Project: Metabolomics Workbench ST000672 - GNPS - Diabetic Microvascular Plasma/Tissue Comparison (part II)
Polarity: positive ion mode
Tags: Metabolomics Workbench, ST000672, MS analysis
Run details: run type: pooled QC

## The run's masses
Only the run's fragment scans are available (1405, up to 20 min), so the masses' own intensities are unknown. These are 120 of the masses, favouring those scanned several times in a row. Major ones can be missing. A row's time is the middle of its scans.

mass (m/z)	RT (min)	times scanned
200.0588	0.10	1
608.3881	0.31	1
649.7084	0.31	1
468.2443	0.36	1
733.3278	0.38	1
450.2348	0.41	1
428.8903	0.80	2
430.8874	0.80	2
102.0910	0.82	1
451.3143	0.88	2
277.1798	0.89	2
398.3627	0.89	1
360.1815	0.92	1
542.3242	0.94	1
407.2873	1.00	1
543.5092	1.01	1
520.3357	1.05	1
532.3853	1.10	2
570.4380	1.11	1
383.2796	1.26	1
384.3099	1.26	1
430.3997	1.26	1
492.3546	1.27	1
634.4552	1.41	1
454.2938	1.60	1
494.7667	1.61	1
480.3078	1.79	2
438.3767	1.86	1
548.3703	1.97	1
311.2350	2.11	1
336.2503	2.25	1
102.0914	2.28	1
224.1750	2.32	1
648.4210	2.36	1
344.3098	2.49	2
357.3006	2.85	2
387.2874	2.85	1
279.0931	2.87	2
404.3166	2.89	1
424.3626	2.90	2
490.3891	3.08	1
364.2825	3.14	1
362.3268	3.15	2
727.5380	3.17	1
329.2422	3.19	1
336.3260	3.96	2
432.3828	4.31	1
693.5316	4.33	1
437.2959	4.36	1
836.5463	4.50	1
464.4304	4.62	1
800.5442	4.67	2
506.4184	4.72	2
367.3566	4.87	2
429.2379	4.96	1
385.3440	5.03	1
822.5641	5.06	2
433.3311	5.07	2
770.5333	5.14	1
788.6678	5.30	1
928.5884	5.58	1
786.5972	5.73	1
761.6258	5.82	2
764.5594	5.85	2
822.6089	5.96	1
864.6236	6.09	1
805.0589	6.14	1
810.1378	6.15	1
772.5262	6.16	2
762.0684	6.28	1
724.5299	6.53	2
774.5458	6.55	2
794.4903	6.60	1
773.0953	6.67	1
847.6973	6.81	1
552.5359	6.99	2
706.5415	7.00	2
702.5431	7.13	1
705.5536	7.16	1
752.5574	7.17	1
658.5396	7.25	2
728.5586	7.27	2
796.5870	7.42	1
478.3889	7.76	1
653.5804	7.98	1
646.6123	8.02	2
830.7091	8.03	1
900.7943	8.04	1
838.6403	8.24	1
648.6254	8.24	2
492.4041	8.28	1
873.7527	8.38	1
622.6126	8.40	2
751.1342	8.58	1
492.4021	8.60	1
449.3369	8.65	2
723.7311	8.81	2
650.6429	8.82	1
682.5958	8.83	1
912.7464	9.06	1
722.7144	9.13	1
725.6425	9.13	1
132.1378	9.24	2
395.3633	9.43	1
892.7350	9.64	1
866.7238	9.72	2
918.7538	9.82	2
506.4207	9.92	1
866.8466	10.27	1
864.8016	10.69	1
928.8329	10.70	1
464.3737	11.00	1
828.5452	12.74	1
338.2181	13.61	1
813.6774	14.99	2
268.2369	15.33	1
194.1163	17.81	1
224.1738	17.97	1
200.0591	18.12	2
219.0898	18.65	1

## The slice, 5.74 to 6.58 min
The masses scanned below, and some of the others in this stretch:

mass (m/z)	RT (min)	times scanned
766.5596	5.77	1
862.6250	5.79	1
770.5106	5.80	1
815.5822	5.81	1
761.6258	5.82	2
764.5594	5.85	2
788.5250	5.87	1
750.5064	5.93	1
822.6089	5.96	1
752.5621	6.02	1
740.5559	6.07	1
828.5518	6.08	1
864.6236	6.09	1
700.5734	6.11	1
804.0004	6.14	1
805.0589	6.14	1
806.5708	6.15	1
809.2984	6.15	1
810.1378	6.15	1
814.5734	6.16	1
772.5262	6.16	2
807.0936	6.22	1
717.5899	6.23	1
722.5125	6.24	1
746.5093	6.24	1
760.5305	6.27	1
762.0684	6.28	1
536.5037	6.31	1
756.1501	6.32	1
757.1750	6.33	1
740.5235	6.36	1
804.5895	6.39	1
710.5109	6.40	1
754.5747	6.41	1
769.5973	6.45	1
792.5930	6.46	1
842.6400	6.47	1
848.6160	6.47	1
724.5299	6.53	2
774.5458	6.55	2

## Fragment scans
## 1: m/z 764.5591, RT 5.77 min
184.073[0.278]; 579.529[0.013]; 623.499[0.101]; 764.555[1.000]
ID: [M+H]+ of PC O-36:6, C44H78NO7P (rule-based lipid annotation).
Annotated peaks: 184.073 C5H15NO4P+; 764.555 C44H79NO7P+ (precursor)

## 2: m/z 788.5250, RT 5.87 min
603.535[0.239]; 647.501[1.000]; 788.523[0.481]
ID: Level 3: PE 40:8 | C45H74NO8P | [M+H]+.
Annotated peaks: 603.535 C39H71O4+ (C6H4NO4P lost); 788.523 C45H75NO8P+ (precursor)

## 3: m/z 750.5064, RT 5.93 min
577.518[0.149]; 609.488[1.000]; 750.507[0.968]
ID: Ion formula probably C42H73NO8P+. Confidence 0.68. Class: Glycerophospholipids.
Annotated peaks: 577.518 C37H69O4+ (C5H4NO4P lost); 609.488 C40H65O4+ (C2H8NO4P lost); 750.507 C42H73NO8P+ (precursor)

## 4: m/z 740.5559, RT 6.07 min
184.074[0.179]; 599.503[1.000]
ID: Ion formula C42H79NO7P+; adduct and structure open. Confidence 0.91.
Annotated peaks: 184.074 C5H15NO4P+; 599.503 C39H67O4+

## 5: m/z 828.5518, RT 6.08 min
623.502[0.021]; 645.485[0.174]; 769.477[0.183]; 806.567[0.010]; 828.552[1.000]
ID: C46H80NNaO8P+; most likely C46H80NO8P as [M+Na]+. No structure assigned. Confidence 0.92. Class: Glycerophospholipids.
Annotated peaks: 769.477 C43H71NaO8P+ (C3H9N lost); 828.552 C46H80NNaO8P+ (precursor)

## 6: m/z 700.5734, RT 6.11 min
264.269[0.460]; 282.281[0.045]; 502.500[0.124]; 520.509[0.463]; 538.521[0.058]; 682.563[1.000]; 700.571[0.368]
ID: The fragments point to hexosylceramide: HexCer 18:1;O2/16:0, C40H77NO8, [M+H]+.
Annotated peaks: 264.269 C18H34N+; 282.281 C18H36NO+; 502.500 C34H64NO+ (C6H14O7 lost); 520.509 C34H66NO2+ (C6H12O6 lost); 538.521 C34H68NO3+ (C6H10O5 lost); 682.563 C40H76NO7+ (H2O lost); 700.571 C40H78NO8+ (precursor)

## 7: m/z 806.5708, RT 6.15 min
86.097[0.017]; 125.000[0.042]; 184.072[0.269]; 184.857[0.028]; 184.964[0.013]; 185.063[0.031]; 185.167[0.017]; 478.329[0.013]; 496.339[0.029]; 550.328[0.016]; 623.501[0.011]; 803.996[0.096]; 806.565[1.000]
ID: Elutes with scan 5, and the two masses fit one molecule, C46H80NO8P, as [M+Na]+ there and [M+H]+ here. phosphatidylcholine; PC 38:6; C46H80NO8P; [M+H]+.
Annotated peaks: 86.097 C5H12N+; 125.000 C2H6O4P+; 478.329 C24H49NO6P+; 496.339 C24H51NO7P+; 550.328 C30H49NO6P+; 806.565 C46H81NO8P+ (precursor)

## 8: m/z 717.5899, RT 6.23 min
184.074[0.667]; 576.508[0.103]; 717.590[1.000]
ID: Level 3: SM 35:1;O2 | C40H81N2O6P | [M+H]+.
Annotated peaks: 184.074 C5H15NO4P+; 717.590 C40H82N2O6P+ (precursor)

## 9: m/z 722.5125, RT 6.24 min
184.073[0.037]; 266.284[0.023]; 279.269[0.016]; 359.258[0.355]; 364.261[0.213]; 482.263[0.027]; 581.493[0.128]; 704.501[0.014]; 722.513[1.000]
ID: Ion formula C41H73NO7P+; adduct and structure open. Confidence 1.00.
Annotated peaks: 184.073 C5H15NO4P+; 266.284 C18H36N+; 279.269 C19H35O+; 359.258 C23H35O3+; 364.261 C18H39NO4P+; 581.493 C39H65O3+ (C2H8NO4P lost); 704.501 C41H71NO6P+ (H2O lost); 722.513 C41H73NO7P+ (precursor)

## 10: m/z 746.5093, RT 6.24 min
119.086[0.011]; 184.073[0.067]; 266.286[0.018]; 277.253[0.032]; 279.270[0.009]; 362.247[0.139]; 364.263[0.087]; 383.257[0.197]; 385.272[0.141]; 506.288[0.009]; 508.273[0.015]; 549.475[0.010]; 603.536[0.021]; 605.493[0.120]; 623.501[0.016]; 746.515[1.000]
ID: Ion formula probably C43H73NO7P+. Confidence 0.84. Class: Glycerophospholipids. A better scan would help confirm this.
Annotated peaks: 119.086 C9H11+; 184.073 C5H15NO4P+; 277.253 C19H33O+; 603.536 C39H71O4+ (C4H2NO3P lost); 605.493 C41H65O3+ (C2H8NO4P lost); 623.501 C41H67O4+ (C2H6NO3P lost); 746.515 C43H73NO7P+ (precursor)

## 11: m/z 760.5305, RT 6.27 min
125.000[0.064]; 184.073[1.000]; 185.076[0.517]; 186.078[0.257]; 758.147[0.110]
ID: Level 3: PC O-36:8 | C44H74NO7P | [M+H]+.
Annotated peaks: 125.000 C2H6O4P+; 184.073 C5H15NO4P+

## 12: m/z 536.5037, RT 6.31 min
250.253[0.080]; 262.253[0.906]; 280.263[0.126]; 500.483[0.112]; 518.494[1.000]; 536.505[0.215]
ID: C34H66NO3+; most likely C34H65NO3 as [M+H]+. No structure assigned. Confidence 1.00.
Annotated peaks: 250.253 C17H32N+; 262.253 C18H32N+; 280.263 C18H34NO+; 500.483 C34H62NO+ (2 H2O lost); 518.494 C34H64NO2+ (H2O lost); 536.505 C34H66NO3+ (precursor)

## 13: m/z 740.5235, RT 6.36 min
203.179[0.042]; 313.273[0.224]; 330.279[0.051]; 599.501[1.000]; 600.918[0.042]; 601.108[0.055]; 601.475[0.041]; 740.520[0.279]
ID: Lipid: PE 36:4 (C41H74NO8P, [M+H]+).
Annotated peaks: 203.179 C15H23+; 313.273 C19H37O3+; 330.279 C22H36NO+; 599.501 C39H67O4+ (C2H8NO4P lost); 601.475 C38H66O3P+ (C3H9NO5 lost); 740.520 C41H75NO8P+ (precursor)

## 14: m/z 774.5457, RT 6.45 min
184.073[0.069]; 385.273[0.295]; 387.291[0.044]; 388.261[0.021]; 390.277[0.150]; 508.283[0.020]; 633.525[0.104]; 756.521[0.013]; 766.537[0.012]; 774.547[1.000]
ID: Ion formula C45H77NO7P+; adduct and structure open. Confidence 1.00. Class: Glycerophospholipids.
Annotated peaks: 184.073 C5H15NO4P+; 387.291 C25H39O3+; 388.261 C20H39NO4P+; 390.277 C20H41NO4P+; 508.283 C27H43NO6P+; 633.525 C43H69O3+ (C2H8NO4P lost); 774.547 C45H77NO7P+ (precursor)

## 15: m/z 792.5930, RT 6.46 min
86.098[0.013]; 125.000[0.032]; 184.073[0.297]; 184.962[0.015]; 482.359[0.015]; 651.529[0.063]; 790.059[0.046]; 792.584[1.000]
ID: ether phosphatidylcholine; PC O-38:6; C46H82NO7P; [M+H]+. Sum composition; the individual chains are not resolved.
Annotated peaks: 125.000 C2H6O4P+; 184.073 C5H15NO4P+; 482.359 C24H53NO6P+; 792.584 C46H83NO7P+ (precursor)

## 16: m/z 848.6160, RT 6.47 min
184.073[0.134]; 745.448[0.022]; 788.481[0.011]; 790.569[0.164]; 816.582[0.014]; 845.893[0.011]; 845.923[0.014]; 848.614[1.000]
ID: Formula only (level 4): ion C49H87NO8P+; adduct uncertain.
Annotated peaks: 184.073 C5H15NO4P+; 848.614 C49H87NO8P+ (precursor)

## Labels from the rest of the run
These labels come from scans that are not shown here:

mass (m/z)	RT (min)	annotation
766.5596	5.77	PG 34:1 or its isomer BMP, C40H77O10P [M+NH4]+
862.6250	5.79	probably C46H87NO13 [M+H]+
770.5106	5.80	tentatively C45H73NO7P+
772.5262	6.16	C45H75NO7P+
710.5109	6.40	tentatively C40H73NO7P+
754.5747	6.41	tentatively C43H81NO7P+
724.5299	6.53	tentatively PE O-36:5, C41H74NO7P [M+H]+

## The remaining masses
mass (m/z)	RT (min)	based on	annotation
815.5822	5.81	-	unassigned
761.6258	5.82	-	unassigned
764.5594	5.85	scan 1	PC O-36:6, C44H78NO7P [M+H]+
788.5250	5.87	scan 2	PE 40:8, C45H74NO8P [M+H]+
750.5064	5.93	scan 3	tentatively C42H73NO8P+
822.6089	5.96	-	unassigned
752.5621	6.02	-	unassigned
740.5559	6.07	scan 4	C42H79NO7P+
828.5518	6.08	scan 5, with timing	probably [M+Na]+ of the molecule that gives 806.5708 (PC 38:6)
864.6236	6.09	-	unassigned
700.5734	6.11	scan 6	HexCer 18:1;O2/16:0, C40H77NO8 [M+H]+
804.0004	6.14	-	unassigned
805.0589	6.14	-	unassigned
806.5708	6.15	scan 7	PC 38:6, C46H80NO8P [M+H]+
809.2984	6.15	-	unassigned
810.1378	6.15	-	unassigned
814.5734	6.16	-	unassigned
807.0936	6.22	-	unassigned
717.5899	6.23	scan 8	SM 35:1;O2, C40H81N2O6P [M+H]+
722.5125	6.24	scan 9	C41H73NO7P+
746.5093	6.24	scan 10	tentatively C43H73NO7P+
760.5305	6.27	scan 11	PC O-36:8, C44H74NO7P [M+H]+
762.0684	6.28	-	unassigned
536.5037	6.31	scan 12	probably C34H65NO3 [M+H]+
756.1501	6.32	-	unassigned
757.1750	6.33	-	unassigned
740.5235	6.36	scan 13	PE 36:4, C41H74NO8P [M+H]+
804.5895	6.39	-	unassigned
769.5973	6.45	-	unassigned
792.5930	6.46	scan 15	PC O-38:6, C46H82NO7P [M+H]+
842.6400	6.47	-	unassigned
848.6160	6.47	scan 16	C49H87NO8P+
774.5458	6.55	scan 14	C45H77NO7P+

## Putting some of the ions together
- At 6.15 min, 2 masses probably come from one molecule, PC 38:6 (C46H80NO8P): 806.5708 [M+H]+ and 828.5518 [M+Na]+.